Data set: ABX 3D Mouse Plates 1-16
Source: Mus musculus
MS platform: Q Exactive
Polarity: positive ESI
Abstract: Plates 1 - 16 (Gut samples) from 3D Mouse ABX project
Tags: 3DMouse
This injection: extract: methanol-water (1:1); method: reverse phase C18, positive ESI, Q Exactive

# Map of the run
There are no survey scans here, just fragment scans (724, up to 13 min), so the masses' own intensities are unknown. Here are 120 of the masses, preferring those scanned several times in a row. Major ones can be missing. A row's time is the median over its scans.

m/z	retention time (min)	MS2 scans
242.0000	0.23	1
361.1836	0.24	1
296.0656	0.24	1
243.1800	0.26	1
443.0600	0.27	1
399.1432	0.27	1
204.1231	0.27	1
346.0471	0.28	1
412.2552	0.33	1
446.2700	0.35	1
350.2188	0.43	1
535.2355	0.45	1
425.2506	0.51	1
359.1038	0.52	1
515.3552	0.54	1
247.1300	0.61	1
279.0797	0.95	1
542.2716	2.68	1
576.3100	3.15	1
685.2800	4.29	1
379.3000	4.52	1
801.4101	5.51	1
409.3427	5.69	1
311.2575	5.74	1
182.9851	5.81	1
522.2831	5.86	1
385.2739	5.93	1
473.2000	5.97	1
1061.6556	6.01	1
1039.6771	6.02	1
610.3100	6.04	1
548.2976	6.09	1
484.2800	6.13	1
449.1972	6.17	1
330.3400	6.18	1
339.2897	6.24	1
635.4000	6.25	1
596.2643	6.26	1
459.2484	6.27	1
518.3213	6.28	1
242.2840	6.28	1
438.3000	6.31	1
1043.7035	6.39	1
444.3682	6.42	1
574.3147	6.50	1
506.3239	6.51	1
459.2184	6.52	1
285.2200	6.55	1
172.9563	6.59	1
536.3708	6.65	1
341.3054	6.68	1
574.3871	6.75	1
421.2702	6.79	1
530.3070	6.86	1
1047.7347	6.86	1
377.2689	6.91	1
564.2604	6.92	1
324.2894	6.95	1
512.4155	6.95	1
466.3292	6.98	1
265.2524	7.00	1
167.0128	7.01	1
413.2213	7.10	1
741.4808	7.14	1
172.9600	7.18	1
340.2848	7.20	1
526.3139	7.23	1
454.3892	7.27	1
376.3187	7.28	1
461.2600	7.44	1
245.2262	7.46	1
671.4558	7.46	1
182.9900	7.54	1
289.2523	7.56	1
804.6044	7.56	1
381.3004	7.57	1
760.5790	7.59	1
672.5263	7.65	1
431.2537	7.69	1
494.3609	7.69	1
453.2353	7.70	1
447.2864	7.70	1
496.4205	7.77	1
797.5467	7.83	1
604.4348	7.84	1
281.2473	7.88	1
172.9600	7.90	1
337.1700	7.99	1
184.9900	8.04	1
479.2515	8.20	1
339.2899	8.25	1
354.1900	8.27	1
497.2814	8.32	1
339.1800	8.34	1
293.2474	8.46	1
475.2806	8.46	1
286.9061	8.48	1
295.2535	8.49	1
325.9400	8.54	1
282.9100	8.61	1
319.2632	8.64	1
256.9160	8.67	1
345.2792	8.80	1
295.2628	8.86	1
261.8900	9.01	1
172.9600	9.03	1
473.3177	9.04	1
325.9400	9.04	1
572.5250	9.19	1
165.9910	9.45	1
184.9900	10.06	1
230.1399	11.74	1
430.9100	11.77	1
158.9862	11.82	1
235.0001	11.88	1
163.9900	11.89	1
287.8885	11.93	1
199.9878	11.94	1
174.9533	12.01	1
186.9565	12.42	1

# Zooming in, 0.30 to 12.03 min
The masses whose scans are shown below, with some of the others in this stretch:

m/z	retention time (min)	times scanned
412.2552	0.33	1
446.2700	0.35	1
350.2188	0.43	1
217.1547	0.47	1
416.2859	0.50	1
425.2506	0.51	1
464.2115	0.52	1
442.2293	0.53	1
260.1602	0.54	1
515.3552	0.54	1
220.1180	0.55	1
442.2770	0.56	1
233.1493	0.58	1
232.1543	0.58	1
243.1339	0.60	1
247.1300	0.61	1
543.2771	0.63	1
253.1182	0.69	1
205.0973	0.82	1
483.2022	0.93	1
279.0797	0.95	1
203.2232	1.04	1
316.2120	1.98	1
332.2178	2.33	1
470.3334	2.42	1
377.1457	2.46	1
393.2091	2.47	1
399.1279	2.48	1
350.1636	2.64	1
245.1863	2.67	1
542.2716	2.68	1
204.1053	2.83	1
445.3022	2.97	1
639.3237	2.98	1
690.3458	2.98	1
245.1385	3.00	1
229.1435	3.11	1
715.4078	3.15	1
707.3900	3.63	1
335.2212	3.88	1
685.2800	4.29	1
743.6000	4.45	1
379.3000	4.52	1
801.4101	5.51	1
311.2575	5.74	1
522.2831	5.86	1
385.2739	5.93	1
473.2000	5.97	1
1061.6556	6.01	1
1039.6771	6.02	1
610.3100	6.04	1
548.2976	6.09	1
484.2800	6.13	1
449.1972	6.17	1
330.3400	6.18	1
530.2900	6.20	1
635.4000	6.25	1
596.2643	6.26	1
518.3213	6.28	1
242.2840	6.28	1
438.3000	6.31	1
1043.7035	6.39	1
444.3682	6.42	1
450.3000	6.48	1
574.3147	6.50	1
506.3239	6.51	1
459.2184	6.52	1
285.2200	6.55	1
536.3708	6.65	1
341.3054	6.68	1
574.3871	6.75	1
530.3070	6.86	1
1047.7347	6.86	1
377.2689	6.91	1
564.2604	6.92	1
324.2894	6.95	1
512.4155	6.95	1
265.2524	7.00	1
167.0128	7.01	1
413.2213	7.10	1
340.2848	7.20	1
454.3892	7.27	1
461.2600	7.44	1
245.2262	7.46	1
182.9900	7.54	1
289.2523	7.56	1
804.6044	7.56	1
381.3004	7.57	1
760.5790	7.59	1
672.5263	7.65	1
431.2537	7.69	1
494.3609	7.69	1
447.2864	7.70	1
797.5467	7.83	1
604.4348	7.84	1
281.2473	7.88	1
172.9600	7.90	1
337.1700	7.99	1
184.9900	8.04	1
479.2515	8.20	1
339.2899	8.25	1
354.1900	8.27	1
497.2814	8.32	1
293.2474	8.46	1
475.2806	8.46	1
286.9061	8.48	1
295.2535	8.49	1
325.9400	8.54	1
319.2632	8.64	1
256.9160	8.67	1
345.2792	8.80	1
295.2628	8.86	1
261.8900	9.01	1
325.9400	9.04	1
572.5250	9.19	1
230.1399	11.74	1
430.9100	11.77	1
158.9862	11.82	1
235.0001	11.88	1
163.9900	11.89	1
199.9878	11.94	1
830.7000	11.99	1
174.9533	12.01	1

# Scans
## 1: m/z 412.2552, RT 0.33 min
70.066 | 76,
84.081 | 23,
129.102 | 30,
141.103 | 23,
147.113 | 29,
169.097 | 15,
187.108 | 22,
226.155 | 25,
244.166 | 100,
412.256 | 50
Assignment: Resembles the [M+H]+ spectrum of prolylprolyllysine (NCCCCC(NC(=O)C1CCCN1C(=O)C1CCCN1)C(=O)O, m/z 341.2183); the precursor differs by +C3H5NO. 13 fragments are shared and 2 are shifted. Formula C19H33N5O5, [M+H]+. The link is tentative.
Annotated peaks:
- m/z 70.066 C4H8N+
- m/z 84.081 C5H10N+
- m/z 129.102 C6H13N2O+
- m/z 141.103 C7H13N2O+
- m/z 147.113 C6H15N2O2+
- m/z 169.097 C8H13N2O2+
- m/z 187.108 C8H15N2O3+
- m/z 226.155 C11H20N3O2+
- m/z 244.166 C11H22N3O3+
- m/z 412.256 C19H34N5O5+ precursor

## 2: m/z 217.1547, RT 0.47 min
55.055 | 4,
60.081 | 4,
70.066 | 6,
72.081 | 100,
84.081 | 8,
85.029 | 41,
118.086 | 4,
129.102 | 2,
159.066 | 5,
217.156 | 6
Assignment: Likely formula C10H20N2O3 ([M+H]+, ion C10H21N2O3+). Estimated probability 0.98. Class: Carboxylic acids and derivatives.
Ranked candidates for C10H20N2O3 [M+H]+:
- Valylvaline, CC(C)C(N)C(=O)NC(C(=O)O)C(C)C, p=0.18
- 2-(2-aminopentanoylamino)-3-methylbutanoic acid, CCCC(N)C(=O)NC(C(=O)O)C(C)C, p=0.04
- something else, p=0.78
Annotated peaks:
- m/z 60.081 C3H10N+
- m/z 70.066 C4H8N+
- m/z 72.081 C4H10N+
- m/z 84.081 C5H10N+
- m/z 85.029 C4H5O2+
- m/z 118.086 C5H12NO2+ (C5H9NO lost)
- m/z 217.156 C10H21N2O3+ precursor

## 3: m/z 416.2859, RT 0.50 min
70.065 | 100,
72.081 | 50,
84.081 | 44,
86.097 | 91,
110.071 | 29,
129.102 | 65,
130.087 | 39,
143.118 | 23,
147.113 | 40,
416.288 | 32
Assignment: Likely formula C19H37N5O5 ([M+H]+, ion C19H38N5O5+). Estimated probability 0.96. Class: Polypeptides.
Annotated peaks:
- m/z 70.065 C4H8N+
- m/z 72.081 C4H10N+
- m/z 84.081 C5H10N+
- m/z 86.097 C5H12N+
- m/z 110.071 C5H8N3+
- m/z 129.102 C6H13N2O+
- m/z 130.087 C6H12NO2+
- m/z 143.118 C7H15N2O+
- m/z 147.113 C6H15N2O2+
- m/z 416.288 C19H38N5O5+ precursor

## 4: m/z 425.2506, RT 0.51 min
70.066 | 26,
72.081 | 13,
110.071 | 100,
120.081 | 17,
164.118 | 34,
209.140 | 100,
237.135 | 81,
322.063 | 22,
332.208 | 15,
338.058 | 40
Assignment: Likely formula C19H32N6O5 ([M+H]+, ion C19H33N6O5+). Estimated probability 0.97. Class: Polypeptides.
Ranked candidates for C19H32N6O5 [M+H]+:
- CC(C)CC(NC(=O)C(NC(=O)C(N)Cc1cnc[nH]1)C(C)C)C(=O)NCC(=O)O (in silico), p=0.14
- CCC(C)C(NC(=O)C(NC(=O)C(N)Cc1cnc[nH]1)C(C)C)C(=O)NCC(=O)O (in silico), p=0.05
- something else, p=0.81
Annotated peaks:
- m/z 70.066 C4H8N+
- m/z 72.081 C4H10N+
- m/z 110.071 C5H8N3+
- m/z 120.081 C8H10N+
- m/z 164.118 C9H14N3+
- m/z 209.140 C10H17N4O+
- m/z 237.135 C11H17N4O2+
- m/z 332.208 C17H26N5O2+ (C2H7NO3 lost)

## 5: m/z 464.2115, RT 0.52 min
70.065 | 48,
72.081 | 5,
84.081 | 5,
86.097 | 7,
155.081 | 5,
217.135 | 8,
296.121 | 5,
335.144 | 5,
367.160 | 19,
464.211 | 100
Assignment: Likely formula C19H31N5O7 ([M+Na]+, ion C19H31N5NaO7+). Estimated probability 0.92. Class: Polypeptides. This ion alone may not settle the call.
Annotated peaks:
- m/z 70.065 C4H8N+
- m/z 72.081 C4H10N+
- m/z 84.081 C5H10N+
- m/z 86.097 C5H12N+
- m/z 217.135 C13H17N2O+
- m/z 296.121 C8H18N5O7+
- m/z 367.160 C14H24N4NaO6+ (C5H7NO lost)
- m/z 464.211 C19H31N5NaO7+ precursor

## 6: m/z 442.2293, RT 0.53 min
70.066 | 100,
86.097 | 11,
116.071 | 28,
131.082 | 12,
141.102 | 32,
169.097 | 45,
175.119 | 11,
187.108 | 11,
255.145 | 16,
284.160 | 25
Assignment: Elutes with scan 5, and together they fit one molecule, C19H31N5O7, as [M+Na]+ there and [M+H]+ here. That would make the ion C19H32N5O7+.
Ranked candidates for C19H31N5O7 [M+H]+:
- CC(NC(=O)C1CCCN1C(=O)C(C)NC(=O)C(N)CO)C(=O)N1CCCC1C(=O)O (in silico), p=0.18
- something else, p=0.82
Annotated peaks:
- m/z 70.066 C4H8N+
- m/z 86.097 C5H12N+
- m/z 116.071 C5H10NO2+
- m/z 131.082 C5H11N2O2+
- m/z 141.102 C7H13N2O+
- m/z 169.097 C8H13N2O2+
- m/z 175.119 C6H15N4O2+
- m/z 187.108 C8H15N2O3+
- m/z 284.160 C13H22N3O4+

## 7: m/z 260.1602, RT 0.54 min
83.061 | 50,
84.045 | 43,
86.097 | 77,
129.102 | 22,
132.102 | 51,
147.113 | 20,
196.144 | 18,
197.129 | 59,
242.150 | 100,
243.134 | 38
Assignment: Likely formula C11H21N3O4 ([M+H]+, ion C11H22N3O4+). Estimated probability 0.97. Class: Carboxylic acids and derivatives.
Ranked candidates for C11H21N3O4 [M+H]+:
- Gln-Ile, CCC(C)C(NC(=O)C(N)CCC(N)=O)C(=O)O, p=0.10
- Gln-Leu, CC(C)CC(NC(=O)C(N)CCC(N)=O)C(=O)O, p=0.06
- something else, p=0.84
Annotated peaks:
- m/z 83.061 C4H7N2+
- m/z 84.045 C4H6NO+
- m/z 86.097 C5H12N+
- m/z 129.102 C6H13N2O+
- m/z 132.102 C6H14NO2+
- m/z 147.113 C6H15N2O2+
- m/z 196.144 C10H18N3O+ (CH2O2 + H2O lost)
- m/z 197.129 C10H17N2O2+ (CH5NO2 lost)
- m/z 242.150 C11H20N3O3+ (H2O lost)
- m/z 243.134 C11H19N2O4+ (NH3 lost)

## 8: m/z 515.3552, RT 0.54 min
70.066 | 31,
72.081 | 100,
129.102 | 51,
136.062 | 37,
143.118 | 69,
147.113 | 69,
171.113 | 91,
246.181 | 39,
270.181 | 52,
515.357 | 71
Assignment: Likely formula C24H46N6O6 ([M+H]+, ion C24H47N6O6+). Estimated probability 0.97.
Ranked candidates for C24H46N6O6 [M+H]+:
- CC(N)C(=O)NC(C(=O)NC(C(=O)NC(C(=O)NC(CCCCN)C(=O)O)C(C)C)C(C)C)C(C)C (in silico), p=0.18
- something else, p=0.82
Annotated peaks:
- m/z 70.066 C4H8N+
- m/z 72.081 C4H10N+
- m/z 129.102 C6H13N2O+
- m/z 136.062 C5H6N5+
- m/z 143.118 C7H15N2O+
- m/z 147.113 C6H15N2O2+
- m/z 171.113 C8H15N2O2+
- m/z 246.181 C11H24N3O3+
- m/z 270.181 C13H24N3O3+
- m/z 515.357 C24H47N6O6+ precursor

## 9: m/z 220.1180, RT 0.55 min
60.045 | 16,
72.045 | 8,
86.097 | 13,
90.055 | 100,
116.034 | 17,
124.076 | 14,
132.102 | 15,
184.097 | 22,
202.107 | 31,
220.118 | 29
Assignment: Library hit: pantothenic acid; C9H17NO5; [M+H]+; CC(C)(CO)C(O)C(=O)NCCC(=O)O.
Annotated peaks:
- m/z 72.045 C3H6NO+
- m/z 86.097 C5H12N+
- m/z 90.055 C3H8NO2+
- m/z 116.034 C4H6NO3+ from *C(=O)NCCC(=O)O
- m/z 124.076 C7H10NO+
- m/z 184.097 C9H14NO3+ (2 H2O lost)
- m/z 202.107 C9H16NO4+ (H2O lost)
- m/z 220.118 C9H18NO5+ precursor

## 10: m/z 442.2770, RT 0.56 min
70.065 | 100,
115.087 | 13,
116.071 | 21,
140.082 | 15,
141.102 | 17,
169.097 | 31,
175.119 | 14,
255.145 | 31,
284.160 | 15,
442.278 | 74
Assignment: Likely formula C19H35N7O5 ([M+H]+, ion C19H36N7O5+). Estimated probability 0.93. Class: Polypeptides.
Annotated peaks:
- m/z 70.065 C4H8N+
- m/z 115.087 C5H11N2O+
- m/z 116.071 C5H10NO2+
- m/z 140.082 C6H10N3O+
- m/z 141.102 C7H13N2O+
- m/z 169.097 C8H13N2O2+
- m/z 175.119 C6H15N4O2+
- m/z 255.145 C11H19N4O3+
- m/z 284.160 C13H22N3O4+
- m/z 442.278 C19H36N7O5+ precursor

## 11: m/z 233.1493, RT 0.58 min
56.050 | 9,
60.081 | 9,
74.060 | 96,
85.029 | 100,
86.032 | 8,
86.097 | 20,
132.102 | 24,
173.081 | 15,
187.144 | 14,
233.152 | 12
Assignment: Likely formula C10H20N2O4 ([M+H]+, ion C10H21N2O4+). Estimated probability 1.00. Class: Carboxylic acids and derivatives.
Annotated peaks:
- m/z 56.050 C3H6N+
- m/z 60.081 C3H10N+
- m/z 74.060 C3H8NO+
- m/z 85.029 C4H5O2+
- m/z 86.097 C5H12N+
- m/z 132.102 C6H14NO2+
- m/z 173.081 C8H13O4+ (C2H8N2 lost)
- m/z 187.144 C9H19N2O2+ (CH2O2 lost)
- m/z 233.152 C10H21N2O4+ precursor

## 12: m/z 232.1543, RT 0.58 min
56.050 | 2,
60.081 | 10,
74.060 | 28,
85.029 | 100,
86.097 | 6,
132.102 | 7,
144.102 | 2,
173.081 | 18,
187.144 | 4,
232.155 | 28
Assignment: CAR 4:0, C11H21NO4, [M+H]+; acylcarnitine by its class-specific fragments.
Annotated peaks:
- m/z 60.081 C3H10N+
- m/z 74.060 C3H8NO+
- m/z 85.029 C4H5O2+
- m/z 86.097 C5H12N+
- m/z 132.102 C6H14NO2+
- m/z 173.081 C8H13O4+ (C3H9N lost)
- m/z 232.155 C11H22NO4+ precursor

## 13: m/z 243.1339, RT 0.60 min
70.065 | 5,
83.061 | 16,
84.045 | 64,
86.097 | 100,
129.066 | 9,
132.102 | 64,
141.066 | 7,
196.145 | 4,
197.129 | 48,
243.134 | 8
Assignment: Comes out with scan 7, and together they fit one molecule, C11H21N3O4, as [M+H]+ there and [M+H-NH3]+ here. The ion is then C11H19N2O4+.
Annotated peaks:
- m/z 70.065 C4H8N+
- m/z 84.045 C4H6NO+
- m/z 86.097 C5H12N+
- m/z 129.066 C5H9N2O2+
- m/z 132.102 C6H14NO2+
- m/z 197.129 C10H17N2O2+ (CH2O2 lost)
- m/z 243.134 C11H19N2O4+ precursor

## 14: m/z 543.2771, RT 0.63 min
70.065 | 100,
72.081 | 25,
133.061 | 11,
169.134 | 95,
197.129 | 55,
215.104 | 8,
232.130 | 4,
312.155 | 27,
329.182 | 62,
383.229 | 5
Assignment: Likely formula C23H38N6O9 ([M+H]+, ion C23H39N6O9+). Estimated probability 1.00. Class: Polypeptides.
Ranked candidates for C23H38N6O9 [M+H]+:
- CC(C)C(N)C(=O)NC(CC(=O)O)C(=O)N1CCCC1C(=O)NC(C(=O)NC(CC(N)=O)C(=O)O)C(C)C (in silico), p=0.20
- something else, p=0.80
Annotated peaks:
- m/z 70.065 C4H8N+
- m/z 72.081 C4H10N+
- m/z 133.061 C4H9N2O3+
- m/z 169.134 C9H17N2O+
- m/z 197.129 C10H17N2O2+
- m/z 232.130 C9H18N3O4+
- m/z 312.155 C14H22N3O5+

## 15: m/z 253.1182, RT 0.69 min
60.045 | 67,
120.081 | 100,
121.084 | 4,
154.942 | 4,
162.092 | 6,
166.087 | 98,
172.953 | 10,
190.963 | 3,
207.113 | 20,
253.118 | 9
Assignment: Neutral formula C12H16N2O4 ([M+H]+); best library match Ser-phe, SMILES NC(CO)C(=O)NC(Cc1ccccc1)C(=O)O.
Annotated peaks:
- m/z 60.045 C2H6NO+
- m/z 120.081 C8H10N+ phenylalanine immonium
- m/z 162.092 C10H12NO+ (C2H5NO3 lost)
- m/z 166.087 C9H12NO2+ from *NC(Cc1ccccc1)C(=O)O
- m/z 207.113 C11H15N2O2+ (CH2O2 lost)
- m/z 253.118 C12H17N2O4+ precursor

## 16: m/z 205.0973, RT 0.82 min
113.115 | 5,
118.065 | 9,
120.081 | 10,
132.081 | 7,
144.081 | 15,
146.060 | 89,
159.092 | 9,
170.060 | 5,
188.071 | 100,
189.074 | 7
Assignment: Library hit: Tryptophan; C11H12N2O2; [M+H]+; NC(Cc1c[nH]c2ccccc12)C(=O)O. Alternative with the same formula: O=C(O)CNCc1c[nH]c2ccccc12. (Organoheterocyclic compounds > Indoles and derivatives).
Annotated peaks:
- m/z 118.065 C8H8N+ (C3H5NO2 lost)
- m/z 132.081 C9H10N+ (C2H3NO2 lost)
- m/z 144.081 C10H10N+ (CH3NO2 lost)
- m/z 146.060 C9H8NO+ (C2H5NO lost)
- m/z 159.092 C10H11N2+ (CH2O2 lost)
- m/z 170.060 C11H8NO+ (H2O + NH3 lost)
- m/z 188.071 C11H10NO2+ (NH3 lost)

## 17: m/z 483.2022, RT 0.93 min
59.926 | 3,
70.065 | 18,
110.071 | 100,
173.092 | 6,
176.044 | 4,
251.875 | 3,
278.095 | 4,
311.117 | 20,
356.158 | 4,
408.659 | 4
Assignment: Likely formula C20H30N6O6S ([M+H]+, ion C20H31N6O6S+). Estimated probability 0.96. Class: Carboxylic acids and derivatives.
Ranked candidates for C20H30N6O6S [M+H]+:
- CSCCC(NC(C)=O)C(=O)NC(Cc1cnc[nH]1)C(=O)N1CCCC1C(=O)NCC(=O)O (in silico), p=0.23
- something else, p=0.77
Annotated peaks:
- m/z 70.065 C4H8N+
- m/z 110.071 C5H8N3+
- m/z 173.092 C7H13N2O3+
- m/z 278.095 C13H16N3O2S+
- m/z 311.117 C13H19N4O3S+

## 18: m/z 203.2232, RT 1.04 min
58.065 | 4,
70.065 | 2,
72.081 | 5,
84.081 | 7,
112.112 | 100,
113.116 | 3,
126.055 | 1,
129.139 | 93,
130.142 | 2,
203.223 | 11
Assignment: [M+H]+, C10H26N4, NCCCNCCCCNCCCN, Spermine [level 2]. (Organic nitrogen compounds / Organonitrogen compounds).
Annotated peaks:
- m/z 58.065 C3H8N+
- m/z 72.081 C4H10N+
- m/z 84.081 C5H10N+
- m/z 129.139 C7H17N2+ from *CCCCNCCCN
- m/z 203.223 C10H27N4+ precursor

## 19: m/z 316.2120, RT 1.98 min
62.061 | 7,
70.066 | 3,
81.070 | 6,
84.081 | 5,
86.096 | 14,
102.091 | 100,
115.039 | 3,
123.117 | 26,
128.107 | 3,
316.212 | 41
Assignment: Likely formula C16H29NO5 ([M+H]+, ion C16H30NO5+). Estimated probability 0.97. Class: Fatty Acyls.
Ranked candidates for C16H29NO5 [M+H]+:
- COC(=O)CCC(=O)OCCN1C(C)(C)CC(O)CC1(C)C, p=0.10
- CC1(C)CC(OC(=O)CCCC(=O)O)CC(C)(C)N1CCO (in silico), p=0.04
- COC(=O)CCC(=O)OC1CC(C)(C)N(CCO)C(C)(C)C1 (in silico), p=0.04
- something else, p=0.82
Annotated peaks:
- m/z 62.061 C2H8NO+
- m/z 81.070 C6H9+
- m/z 84.081 C5H10N+
- m/z 86.096 C5H12N+
- m/z 102.091 C5H12NO+
- m/z 123.117 C9H15+
- m/z 316.212 C16H30NO5+ precursor

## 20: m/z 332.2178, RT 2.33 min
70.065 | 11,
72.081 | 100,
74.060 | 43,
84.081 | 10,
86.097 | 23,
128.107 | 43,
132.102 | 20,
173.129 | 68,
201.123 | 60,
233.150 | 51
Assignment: Likely formula C15H29N3O5 ([M+H]+, ion C15H30N3O5+). Estimated probability 1.00. Class: Polypeptides.
Ranked candidates for C15H29N3O5 [M+H]+:
- Val-Thr-Leu, CC(C)CC(NC(=O)C(NC(=O)C(N)C(C)C)C(C)O)C(=O)O, p=0.12
- Val-Thr-Ile, CCC(C)C(NC(=O)C(NC(=O)C(N)C(C)C)C(C)O)C(=O)O, p=0.05
- something else, p=0.83
Annotated peaks:
- m/z 70.065 C4H8N+
- m/z 72.081 C4H10N+
- m/z 74.060 C3H8NO+
- m/z 84.081 C5H10N+
- m/z 86.097 C5H12N+
- m/z 128.107 C7H14NO+
- m/z 132.102 C6H14NO2+
- m/z 173.129 C8H17N2O2+
- m/z 201.123 C9H17N2O3+
- m/z 233.150 C10H21N2O4+ (C5H9NO lost)

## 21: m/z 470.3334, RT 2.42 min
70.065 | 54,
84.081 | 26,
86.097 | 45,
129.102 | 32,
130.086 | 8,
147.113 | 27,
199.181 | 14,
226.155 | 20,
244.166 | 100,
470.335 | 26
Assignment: The ion is C23H44N5O5+. Estimated probability 1.00. Class: Polypeptides.
Annotated peaks:
- m/z 70.065 C4H8N+
- m/z 84.081 C5H10N+
- m/z 86.097 C5H12N+
- m/z 129.102 C6H13N2O+
- m/z 130.086 C6H12NO2+
- m/z 147.113 C6H15N2O2+
- m/z 199.181 C11H23N2O+
- m/z 226.155 C11H20N3O2+
- m/z 244.166 C11H22N3O3+
- m/z 470.335 C23H44N5O5+ precursor

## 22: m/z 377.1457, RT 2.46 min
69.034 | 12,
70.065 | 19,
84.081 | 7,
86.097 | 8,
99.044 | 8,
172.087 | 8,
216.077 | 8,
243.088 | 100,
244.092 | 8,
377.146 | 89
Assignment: [M+H]+ of C17H20N4O6. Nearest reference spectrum Riboflavin, Cc1cc2nc3c(=O)[nH]c(=O)nc-3n(CC(O)C(O)C(O)CO)c2cc1C; the fit is partial, so an isomer is as likely. (Organoheterocyclic compounds / Pteridines and derivatives).
Annotated peaks:
- m/z 69.034 C4H5O+
- m/z 99.044 C5H7O2+
- m/z 172.087 C10H10N3+
- m/z 216.077 C11H10N3O2+
- m/z 243.088 C12H11N4O2+
- m/z 377.146 C17H21N4O6+ precursor

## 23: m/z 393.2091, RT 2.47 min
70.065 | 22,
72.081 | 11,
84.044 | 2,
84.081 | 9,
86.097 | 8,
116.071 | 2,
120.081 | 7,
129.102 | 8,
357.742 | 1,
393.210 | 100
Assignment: Best formula C14H28N6O7 as [M+H]+; not identified further.
Annotated peaks:
- m/z 70.065 C4H8N+
- m/z 72.081 C4H10N+
- m/z 84.044 C4H6NO+
- m/z 84.081 C5H10N+
- m/z 86.097 C5H12N+
- m/z 116.071 C5H10NO2+
- m/z 120.081 C8H10N+
- m/z 129.102 C6H13N2O+
- m/z 393.210 C14H29N6O7+ precursor

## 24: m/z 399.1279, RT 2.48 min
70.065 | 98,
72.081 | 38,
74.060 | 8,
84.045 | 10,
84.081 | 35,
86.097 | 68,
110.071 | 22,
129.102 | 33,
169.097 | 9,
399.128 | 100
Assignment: Appears at about the same time as scan 22, and the two masses fit one molecule, C17H20N4O6, as [M+H]+ there and [M+Na]+ here. Likely Riboflavin, Cc1cc2nc3c(=O)[nH]c(=O)nc-3n(CC(O)C(O)C(O)CO)c2cc1C (C17H20N4O6, [M+Na]+). Estimated probability 0.81. Class: Pteridines and derivatives.
Ranked candidates for C17H20N4O6 [M+Na]+:
- Riboflavin, Cc1cc2nc3c(=O)[nH]c(=O)nc-3n(CC(O)C(O)C(O)CO)c2cc1C, p=0.81
- something else, p=0.19
Annotated peaks:
- m/z 70.065 C4H8N+
- m/z 72.081 C4H10N+
- m/z 74.060 C3H8NO+
- m/z 84.045 C4H6NO+
- m/z 84.081 C5H10N+
- m/z 86.097 C5H12N+
- m/z 110.071 C5H8N3+
- m/z 129.102 C6H13N2O+
- m/z 169.097 C8H13N2O2+
- m/z 399.128 C17H20N4NaO6+ precursor

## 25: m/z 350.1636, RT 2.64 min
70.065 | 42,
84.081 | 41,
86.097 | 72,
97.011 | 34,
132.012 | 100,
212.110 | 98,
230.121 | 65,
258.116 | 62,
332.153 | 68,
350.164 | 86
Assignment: Likely formula C15H27NO6S ([M+H]+, ion C15H28NO6S+). Estimated probability 0.92.
Ranked candidates for C15H27NO6S [M+H]+:
- O=C(CCCCCCCC1NC(C(=O)O)CS1)OCC(O)CO (in silico), p=0.21
- something else, p=0.79
Annotated peaks:
- m/z 70.065 C4H8N+
- m/z 84.081 C5H10N+
- m/z 86.097 C5H12N+
- m/z 97.011 C5H5S+
- m/z 132.012 C4H6NO2S+
- m/z 212.110 C11H18NOS+
- m/z 230.121 C11H20NO2S+
- m/z 258.116 C12H20NO3S+ (C3H8O3 lost)
- m/z 332.153 C15H26NO5S+ (H2O lost)
- m/z 350.164 C15H28NO6S+ precursor

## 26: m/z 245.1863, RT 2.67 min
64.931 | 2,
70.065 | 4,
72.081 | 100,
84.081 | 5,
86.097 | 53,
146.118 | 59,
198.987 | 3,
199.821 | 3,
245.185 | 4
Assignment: Likely formula C12H24N2O3 ([M+H]+, ion C12H25N2O3+). Estimated probability 0.99.
Annotated peaks:
- m/z 72.081 C4H10N+
- m/z 84.081 C5H10N+
- m/z 86.097 C5H12N+
- m/z 146.118 C7H16NO2+ (C5H9NO lost)
- m/z 245.185 C12H25N2O3+ precursor

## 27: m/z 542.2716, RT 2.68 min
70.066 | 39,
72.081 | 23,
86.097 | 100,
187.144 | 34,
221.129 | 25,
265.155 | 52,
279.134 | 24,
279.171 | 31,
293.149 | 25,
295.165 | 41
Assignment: Likely formula C25H39N3O10 ([M+H]+, ion C25H40N3O10+). Estimated probability 0.94. Class: Carboxylic acids and derivatives.
Ranked candidates for C25H39N3O10 [M+H]+:
- CC(C)CC(NC(=O)C(NCC(=O)C(O)C(O)C(O)CO)C(C)O)C(=O)NC(Cc1ccccc1)C(=O)O (in silico), p=0.16
- CCC(C)C(NC(=O)C(NCC(=O)C(O)C(O)C(O)CO)C(C)O)C(=O)NC(Cc1ccccc1)C(=O)O (in silico), p=0.03
- something else, p=0.81
Annotated peaks:
- m/z 70.066 C4H8N+
- m/z 72.081 C4H10N+
- m/z 86.097 C5H12N+
- m/z 187.144 C9H19N2O2+
- m/z 221.129 C12H17N2O2+
- m/z 265.155 C14H21N2O3+
- m/z 279.134 C14H19N2O4+
- m/z 279.171 C15H23N2O3+
- m/z 293.149 C15H21N2O4+
- m/z 295.165 C15H23N2O4+

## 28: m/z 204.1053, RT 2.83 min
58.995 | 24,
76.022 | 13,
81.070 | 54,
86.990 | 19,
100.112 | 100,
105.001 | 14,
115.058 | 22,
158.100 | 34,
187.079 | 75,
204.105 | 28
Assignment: The ion is C9H18NO2S+. Estimated probability 1.00.
Annotated peaks:
- m/z 58.995 C2H3S+
- m/z 76.022 C2H6NS+
- m/z 81.070 C6H9+
- m/z 86.990 C3H3OS+
- m/z 100.112 C6H14N+
- m/z 105.001 C3H5O2S+ (C6H13N lost)
- m/z 115.058 C6H11S+ (C3H7NO2 lost)
- m/z 158.100 C8H16NS+ (CH2O2 lost)
- m/z 187.079 C9H15O2S+ (NH3 lost)
- m/z 204.105 C9H18NO2S+ precursor

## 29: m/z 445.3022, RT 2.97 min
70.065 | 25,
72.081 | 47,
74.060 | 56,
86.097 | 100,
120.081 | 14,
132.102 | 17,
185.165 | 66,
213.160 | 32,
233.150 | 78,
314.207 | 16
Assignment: Likely formula C21H40N4O6 ([M+H]+, ion C21H41N4O6+). Estimated probability 0.98.
Annotated peaks:
- m/z 70.065 C4H8N+
- m/z 72.081 C4H10N+
- m/z 74.060 C3H8NO+
- m/z 86.097 C5H12N+
- m/z 120.081 C8H10N+
- m/z 132.102 C6H14NO2+
- m/z 185.165 C10H21N2O+
- m/z 213.160 C11H21N2O2+
- m/z 233.150 C10H21N2O4+
- m/z 314.207 C15H28N3O4+

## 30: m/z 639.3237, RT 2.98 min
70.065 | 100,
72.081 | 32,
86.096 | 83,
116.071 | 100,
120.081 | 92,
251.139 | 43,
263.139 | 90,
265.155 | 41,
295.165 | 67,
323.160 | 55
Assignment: Likely formula C30H46N4O11 ([M+H]+, ion C30H47N4O11+). Estimated probability 0.91. Class: Carboxylic acids and derivatives.
Ranked candidates for C30H46N4O11 [M+H]+:
- CC(C)CC(NC(=O)C(NCC(=O)C(O)C(O)C(O)CO)C(C)O)C(=O)NC(Cc1ccccc1)C(=O)N1CCCC1C(=O)O (in silico), p=0.11
- CCC(C)C(NC(=O)C(NCC(=O)C(O)C(O)C(O)CO)C(C)O)C(=O)NC(Cc1ccccc1)C(=O)N1CCCC1C(=O)O (in silico), p=0.10
- something else, p=0.79
Annotated peaks:
- m/z 70.065 C4H8N+
- m/z 72.081 C4H10N+
- m/z 86.096 C5H12N+
- m/z 116.071 C5H10NO2+
- m/z 120.081 C8H10N+
- m/z 251.139 C13H19N2O3+
- m/z 263.139 C14H19N2O3+
- m/z 265.155 C14H21N2O3+
- m/z 295.165 C15H23N2O4+
- m/z 323.160 C16H23N2O5+

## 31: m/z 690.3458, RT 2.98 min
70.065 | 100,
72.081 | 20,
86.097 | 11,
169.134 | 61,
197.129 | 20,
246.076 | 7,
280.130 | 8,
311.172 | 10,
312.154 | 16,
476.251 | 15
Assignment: Likely formula C32H47N7O10 ([M+H]+, ion C32H48N7O10+). Estimated probability 0.95. Class: Carboxylic acids and derivatives.
Ranked candidates for C32H47N7O10 [M+H]+:
- CC(C)C(N)C(=O)NC(CC(=O)O)C(=O)N1CCCC1C(=O)NC(C(=O)NC(CC(N)=O)C(=O)NC(Cc1ccccc1)C(=O)O)C(C)C (in silico), p=0.21
- something else, p=0.79
Annotated peaks:
- m/z 70.065 C4H8N+
- m/z 72.081 C4H10N+
- m/z 86.097 C5H12N+
- m/z 169.134 C9H17N2O+
- m/z 197.129 C10H17N2O2+
- m/z 246.076 C13H12NO4+
- m/z 280.130 C13H18N3O4+
- m/z 311.172 C14H23N4O4+
- m/z 312.154 C12H20N6O4+•

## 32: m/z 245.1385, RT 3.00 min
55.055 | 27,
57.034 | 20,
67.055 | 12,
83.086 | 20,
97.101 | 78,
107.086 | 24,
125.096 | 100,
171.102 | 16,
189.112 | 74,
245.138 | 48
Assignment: Level 3: related to the [M+H]+ ion of Diethyl 2-methyl-3-oxosuccinate, CCOC(=O)C(=O)C(C)C(=O)OCC, with +C3H6 (+42.0470 Da). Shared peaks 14, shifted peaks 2. Likely C12H20O5, observed as [M+H]+. The link is tentative.
Annotated peaks:
- m/z 55.055 C4H7+
- m/z 57.034 C3H5O+
- m/z 67.055 C5H7+
- m/z 83.086 C6H11+
- m/z 97.101 C7H13+
- m/z 107.086 C8H11+
- m/z 125.096 C8H13O+
- m/z 171.102 C9H15O3+ (C3H6O2 lost)
- m/z 189.112 C9H17O4+ (C3H4O lost)
- m/z 245.138 C12H21O5+ precursor

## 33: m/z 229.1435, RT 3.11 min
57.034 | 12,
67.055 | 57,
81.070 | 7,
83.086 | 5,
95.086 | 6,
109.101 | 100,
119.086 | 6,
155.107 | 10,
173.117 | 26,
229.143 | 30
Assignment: Likely formula C12H20O4 ([M+H]+, ion C12H21O4+). Estimated probability 0.96.
Annotated peaks:
- m/z 57.034 C3H5O+
- m/z 67.055 C5H7+
- m/z 81.070 C6H9+
- m/z 83.086 C6H11+
- m/z 95.086 C7H11+
- m/z 109.101 C8H13+
- m/z 119.086 C9H11+
- m/z 155.107 C9H15O2+ (C3H6O2 lost)
- m/z 173.117 C9H17O3+ (C3H4O lost)
- m/z 229.143 C12H21O4+ precursor

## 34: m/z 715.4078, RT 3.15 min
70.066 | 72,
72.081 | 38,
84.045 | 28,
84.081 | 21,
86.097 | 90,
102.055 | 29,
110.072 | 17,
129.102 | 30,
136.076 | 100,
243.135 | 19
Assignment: Low-mass fragments fit 136.076 C8H10NO+, 129.102 C6H13N2O+, 110.072 C5H8N3+, 102.055 C4H8NO2+, 86.097 C5H12N+, 84.081 C5H10N+, 84.045 C4H6NO+, 72.081 C4H10N+, 70.066 C4H8N+. Commonly read as 136.076 (tyrosine immonium), 110.072 (histidine immonium), 86.097 (leucine or isoleucine immonium), though other structures fit. No formula scored well. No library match.

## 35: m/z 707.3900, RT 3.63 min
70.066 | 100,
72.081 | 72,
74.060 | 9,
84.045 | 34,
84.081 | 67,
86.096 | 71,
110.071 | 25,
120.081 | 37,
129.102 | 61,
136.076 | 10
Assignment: Low-mass fragments fit 136.076 C8H10NO+, 129.102 C6H13N2O+, 120.081 C8H10N+, 110.071 C5H8N3+, 86.096 C5H12N+, 84.081 C5H10N+, 84.045 C4H6NO+, 74.060 C3H8NO+, 72.081 C4H10N+, 70.066 C4H8N+. Commonly read as 120.081 (phenylalanine immonium), 110.071 (histidine immonium), 86.096 (leucine or isoleucine immonium), though other structures fit. Tentative formulas, best first: C40H55N2O9+ 0.27. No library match.

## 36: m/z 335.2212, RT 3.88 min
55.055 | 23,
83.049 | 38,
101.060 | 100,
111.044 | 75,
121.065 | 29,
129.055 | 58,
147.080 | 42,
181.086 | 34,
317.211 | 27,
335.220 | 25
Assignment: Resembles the [M+H]+ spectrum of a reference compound (CCC=CCC(O)C=CC1C(O)CC2OC(=CCCCC(=O)O)CC21, m/z 351.2166); the precursor differs by -O. (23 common, 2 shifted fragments) Ion C20H31O4+, neutral C20H30O4. The formula is firmer than the structure.
Annotated peaks:
- m/z 55.055 C4H7+
- m/z 83.049 C5H7O+
- m/z 101.060 C5H9O2+
- m/z 111.044 C6H7O2+
- m/z 121.065 C8H9O+
- m/z 129.055 C6H9O3+
- m/z 147.080 C10H11O+
- m/z 181.086 C10H13O3+
- m/z 317.211 C20H29O3+ (H2O lost)
- m/z 335.220 C20H31O4+ precursor

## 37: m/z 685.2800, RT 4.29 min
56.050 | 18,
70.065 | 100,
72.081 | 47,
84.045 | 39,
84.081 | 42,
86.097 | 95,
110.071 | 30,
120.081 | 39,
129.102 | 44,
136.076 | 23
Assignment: Low-mass fragments fit 136.076 C8H10NO+, 129.102 C6H13N2O+, 120.081 C8H10N+, 110.071 C5H8N3+, 86.097 C5H12N+, 84.081 C5H10N+, 84.045 C4H6NO+, 72.081 C4H10N+, 70.065 C4H8N+, 56.050 C3H6N+. Commonly read as 136.076 (tyrosine immonium), 120.081 (phenylalanine immonium), 110.071 (histidine immonium), though other structures fit. Tentative formulas, best first: C36H41N6O6S+ 0.10. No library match.

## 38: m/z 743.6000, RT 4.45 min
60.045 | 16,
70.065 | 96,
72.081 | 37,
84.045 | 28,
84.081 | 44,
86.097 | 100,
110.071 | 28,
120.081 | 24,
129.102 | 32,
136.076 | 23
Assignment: Low-mass fragments fit 136.076 C8H10NO+, 129.102 C6H13N2O+, 120.081 C8H10N+, 110.071 C5H8N3+, 86.097 C5H12N+, 84.081 C5H10N+, 84.045 C4H6NO+, 72.081 C4H10N+, 70.065 C4H8N+, 60.045 C2H6NO+. Commonly read as 136.076 (tyrosine immonium), 120.081 (phenylalanine immonium), 110.071 (histidine immonium), though other structures fit. No formula scored well. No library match.

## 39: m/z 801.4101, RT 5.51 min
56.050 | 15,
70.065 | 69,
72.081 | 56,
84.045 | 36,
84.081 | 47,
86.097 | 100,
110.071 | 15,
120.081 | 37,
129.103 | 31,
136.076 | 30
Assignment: Low-mass fragments fit 136.076 C8H10NO+, 129.103 C6H13N2O+, 120.081 C8H10N+, 110.071 C5H8N3+, 86.097 C5H12N+, 84.081 C5H10N+, 84.045 C4H6NO+, 72.081 C4H10N+, 70.065 C4H8N+, 56.050 C3H6N+. Commonly read as 136.076 (tyrosine immonium), 120.081 (phenylalanine immonium), 86.097 (leucine or isoleucine immonium), though other structures fit. No formula scored well. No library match.

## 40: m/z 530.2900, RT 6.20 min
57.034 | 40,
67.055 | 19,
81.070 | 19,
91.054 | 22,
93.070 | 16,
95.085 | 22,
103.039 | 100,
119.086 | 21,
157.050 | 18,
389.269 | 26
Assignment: Ion formula probably C26H45NO8P+.
Annotated peaks:
- m/z 57.034 C3H5O+
- m/z 67.055 C5H7+
- m/z 81.070 C6H9+
- m/z 91.054 C7H7+
- m/z 93.070 C7H9+
- m/z 95.085 C7H11+
- m/z 103.039 C4H7O3+
- m/z 119.086 C9H11+
- m/z 157.050 C7H9O4+
- m/z 389.269 C24H37O4+

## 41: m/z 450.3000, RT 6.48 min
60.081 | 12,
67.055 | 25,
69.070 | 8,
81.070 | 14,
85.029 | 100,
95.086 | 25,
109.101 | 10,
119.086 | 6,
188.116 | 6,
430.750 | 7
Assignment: C29H40NO3+ fits the precursor's mass; [M+H]+ of C29H39NO3. Structure not assigned.
Annotated peaks:
- m/z 60.081 C3H10N+
- m/z 67.055 C5H7+
- m/z 69.070 C5H9+
- m/z 81.070 C6H9+
- m/z 85.029 C4H5O2+
- m/z 95.086 C7H11+
- m/z 109.101 C8H13+
- m/z 119.086 C9H11+

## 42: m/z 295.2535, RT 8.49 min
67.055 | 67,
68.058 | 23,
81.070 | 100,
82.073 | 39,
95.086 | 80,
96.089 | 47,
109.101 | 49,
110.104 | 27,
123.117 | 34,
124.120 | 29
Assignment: Low-mass fragments fit 95.086 C7H11+, 81.070 C6H9+, 67.055 C5H7+. No formula scored well. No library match.

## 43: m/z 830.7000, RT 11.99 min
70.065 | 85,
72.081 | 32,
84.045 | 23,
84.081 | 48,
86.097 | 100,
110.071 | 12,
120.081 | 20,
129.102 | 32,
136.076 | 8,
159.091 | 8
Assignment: Low-mass fragments fit 136.076 C8H10NO+, 129.102 C6H13N2O+, 120.081 C8H10N+, 110.071 C5H8N3+, 86.097 C5H12N+, 84.081 C5H10N+, 84.045 C4H6NO+, 72.081 C4H10N+, 70.065 C4H8N+. Commonly read as 120.081 (phenylalanine immonium), 86.097 (leucine or isoleucine immonium), 84.081 (lysine or pipecolate immonium), though other structures fit. No formula scored well. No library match.

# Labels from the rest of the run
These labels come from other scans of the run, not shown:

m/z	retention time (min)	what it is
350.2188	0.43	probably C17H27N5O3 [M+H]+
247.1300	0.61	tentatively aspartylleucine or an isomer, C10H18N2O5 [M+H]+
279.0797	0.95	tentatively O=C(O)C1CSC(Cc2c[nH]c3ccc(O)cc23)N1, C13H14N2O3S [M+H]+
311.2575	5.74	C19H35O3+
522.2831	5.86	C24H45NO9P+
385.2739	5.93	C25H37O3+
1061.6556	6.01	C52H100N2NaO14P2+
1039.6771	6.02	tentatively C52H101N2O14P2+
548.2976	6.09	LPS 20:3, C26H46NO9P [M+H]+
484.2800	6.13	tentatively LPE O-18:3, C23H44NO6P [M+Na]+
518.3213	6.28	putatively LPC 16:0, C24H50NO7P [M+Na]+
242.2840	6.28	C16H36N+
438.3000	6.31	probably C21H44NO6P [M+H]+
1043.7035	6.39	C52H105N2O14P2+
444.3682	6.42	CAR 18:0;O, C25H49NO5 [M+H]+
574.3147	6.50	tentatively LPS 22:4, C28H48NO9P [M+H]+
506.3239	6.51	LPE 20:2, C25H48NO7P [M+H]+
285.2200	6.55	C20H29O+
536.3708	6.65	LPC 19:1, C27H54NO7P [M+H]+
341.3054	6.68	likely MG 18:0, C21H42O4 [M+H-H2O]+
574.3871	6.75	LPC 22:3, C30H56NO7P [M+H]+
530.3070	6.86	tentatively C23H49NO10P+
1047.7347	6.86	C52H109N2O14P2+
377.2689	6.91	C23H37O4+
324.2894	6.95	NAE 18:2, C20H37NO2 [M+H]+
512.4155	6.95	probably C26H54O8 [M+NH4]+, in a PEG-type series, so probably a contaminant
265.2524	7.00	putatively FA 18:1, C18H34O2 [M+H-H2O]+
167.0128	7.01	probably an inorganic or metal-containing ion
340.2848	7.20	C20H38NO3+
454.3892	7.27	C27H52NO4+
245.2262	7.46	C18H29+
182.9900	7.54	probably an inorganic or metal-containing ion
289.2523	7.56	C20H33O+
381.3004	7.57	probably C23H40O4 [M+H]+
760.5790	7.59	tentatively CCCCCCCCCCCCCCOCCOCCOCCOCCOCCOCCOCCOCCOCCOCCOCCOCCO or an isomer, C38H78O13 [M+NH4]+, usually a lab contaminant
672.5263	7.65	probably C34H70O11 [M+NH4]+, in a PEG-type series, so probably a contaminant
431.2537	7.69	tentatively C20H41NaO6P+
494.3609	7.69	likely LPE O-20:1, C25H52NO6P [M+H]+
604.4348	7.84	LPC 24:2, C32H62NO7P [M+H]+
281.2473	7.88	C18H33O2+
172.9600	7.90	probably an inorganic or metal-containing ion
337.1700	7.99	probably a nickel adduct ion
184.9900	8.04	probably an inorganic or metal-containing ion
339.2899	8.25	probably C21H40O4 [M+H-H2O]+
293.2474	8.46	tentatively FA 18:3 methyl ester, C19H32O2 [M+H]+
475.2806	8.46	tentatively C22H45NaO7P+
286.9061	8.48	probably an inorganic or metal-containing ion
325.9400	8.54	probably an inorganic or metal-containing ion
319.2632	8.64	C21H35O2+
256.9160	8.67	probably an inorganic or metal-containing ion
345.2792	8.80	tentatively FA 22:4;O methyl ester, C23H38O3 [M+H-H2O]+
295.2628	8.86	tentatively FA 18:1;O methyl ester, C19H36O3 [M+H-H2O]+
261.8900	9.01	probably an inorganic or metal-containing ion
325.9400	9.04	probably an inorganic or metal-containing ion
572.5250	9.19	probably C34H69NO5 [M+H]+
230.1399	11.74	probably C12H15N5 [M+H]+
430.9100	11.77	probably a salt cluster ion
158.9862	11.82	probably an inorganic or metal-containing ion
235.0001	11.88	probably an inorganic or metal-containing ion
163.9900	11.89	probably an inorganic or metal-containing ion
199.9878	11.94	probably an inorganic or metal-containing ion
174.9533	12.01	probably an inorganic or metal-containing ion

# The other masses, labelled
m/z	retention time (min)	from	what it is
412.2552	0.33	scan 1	probably C19H33N5O5 [M+H]+
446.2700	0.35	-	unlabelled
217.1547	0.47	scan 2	probably C10H20N2O3 [M+H]+
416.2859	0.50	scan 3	probably C19H37N5O5 [M+H]+
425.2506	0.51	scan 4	probably C19H32N6O5 [M+H]+
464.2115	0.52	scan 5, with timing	probably [M+Na]+ of the molecule that gives 442.2293 (C19H31N5O7)
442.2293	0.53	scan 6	probably C19H31N5O7 [M+H]+
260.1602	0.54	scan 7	probably C11H21N3O4 [M+H]+
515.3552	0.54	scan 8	probably C24H46N6O6 [M+H]+
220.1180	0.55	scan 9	putatively pantothenic acid, C9H17NO5 [M+H]+
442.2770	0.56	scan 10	probably C19H35N7O5 [M+H]+
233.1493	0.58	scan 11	probably C10H20N2O4 [M+H]+
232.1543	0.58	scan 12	CAR 4:0, C11H21NO4 [M+H]+
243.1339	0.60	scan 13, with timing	probably [M+H-NH3]+ of the molecule that gives 260.1602 (C11H21N3O4)
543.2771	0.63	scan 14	probably C23H38N6O9 [M+H]+
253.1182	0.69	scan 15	putatively Ser-phe, C12H16N2O4 [M+H]+
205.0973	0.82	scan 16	putatively Tryptophan or an isomer, C11H12N2O2 [M+H]+
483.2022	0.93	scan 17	probably C20H30N6O6S [M+H]+
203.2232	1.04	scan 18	putatively Spermine, C10H26N4 [M+H]+
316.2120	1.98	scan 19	probably C16H29NO5 [M+H]+
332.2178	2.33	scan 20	probably C15H29N3O5 [M+H]+
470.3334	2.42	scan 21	C23H44N5O5+
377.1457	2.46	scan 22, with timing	probably [M+H]+ of the molecule that gives 399.1279 (likely Riboflavin)
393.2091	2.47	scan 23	probably C14H28N6O7 [M+H]+
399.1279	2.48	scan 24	likely Riboflavin, C17H20N4O6 [M+Na]+
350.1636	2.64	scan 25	probably C15H27NO6S [M+H]+
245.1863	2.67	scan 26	probably C12H24N2O3 [M+H]+
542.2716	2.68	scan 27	probably C25H39N3O10 [M+H]+
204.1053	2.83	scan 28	C9H18NO2S+
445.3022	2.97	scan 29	probably C21H40N4O6 [M+H]+
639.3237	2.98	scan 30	probably C30H46N4O11 [M+H]+
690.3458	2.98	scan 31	probably C32H47N7O10 [M+H]+
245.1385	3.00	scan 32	probably C12H20O5 [M+H]+
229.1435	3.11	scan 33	probably C12H20O4 [M+H]+
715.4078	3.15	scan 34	unlabelled
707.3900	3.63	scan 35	unlabelled
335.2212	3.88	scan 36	probably C20H30O4 [M+H]+
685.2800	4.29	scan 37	unlabelled
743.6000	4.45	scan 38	unlabelled
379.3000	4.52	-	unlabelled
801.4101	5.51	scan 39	unlabelled
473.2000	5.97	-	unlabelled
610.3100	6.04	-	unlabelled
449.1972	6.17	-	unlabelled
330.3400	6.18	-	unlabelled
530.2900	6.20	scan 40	tentatively C26H45NO8P+
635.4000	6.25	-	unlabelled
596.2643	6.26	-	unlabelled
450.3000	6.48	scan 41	probably C29H39NO3 [M+H]+
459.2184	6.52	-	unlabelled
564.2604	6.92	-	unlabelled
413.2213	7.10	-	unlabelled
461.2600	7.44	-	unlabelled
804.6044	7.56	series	likely an ethoxylated polymer, in a series with steps of C2H4O
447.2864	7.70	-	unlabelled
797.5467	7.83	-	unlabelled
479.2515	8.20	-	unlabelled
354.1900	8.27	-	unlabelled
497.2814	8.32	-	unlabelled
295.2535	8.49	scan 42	unlabelled
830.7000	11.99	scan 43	unlabelled

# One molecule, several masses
- At 0.53 min, 2 masses probably come from one molecule, C19H31N5O7: 442.2293 [M+H]+ and 464.2115 [M+Na]+.
- At 0.54 min, 2 masses probably come from one molecule, C11H21N3O4: 260.1602 [M+H]+ and 243.1339 [M+H-NH3]+.
- At 2.48 min, 2 masses probably come from one molecule, likely Riboflavin (C17H20N4O6): 399.1279 [M+Na]+ and 377.1457 [M+H]+.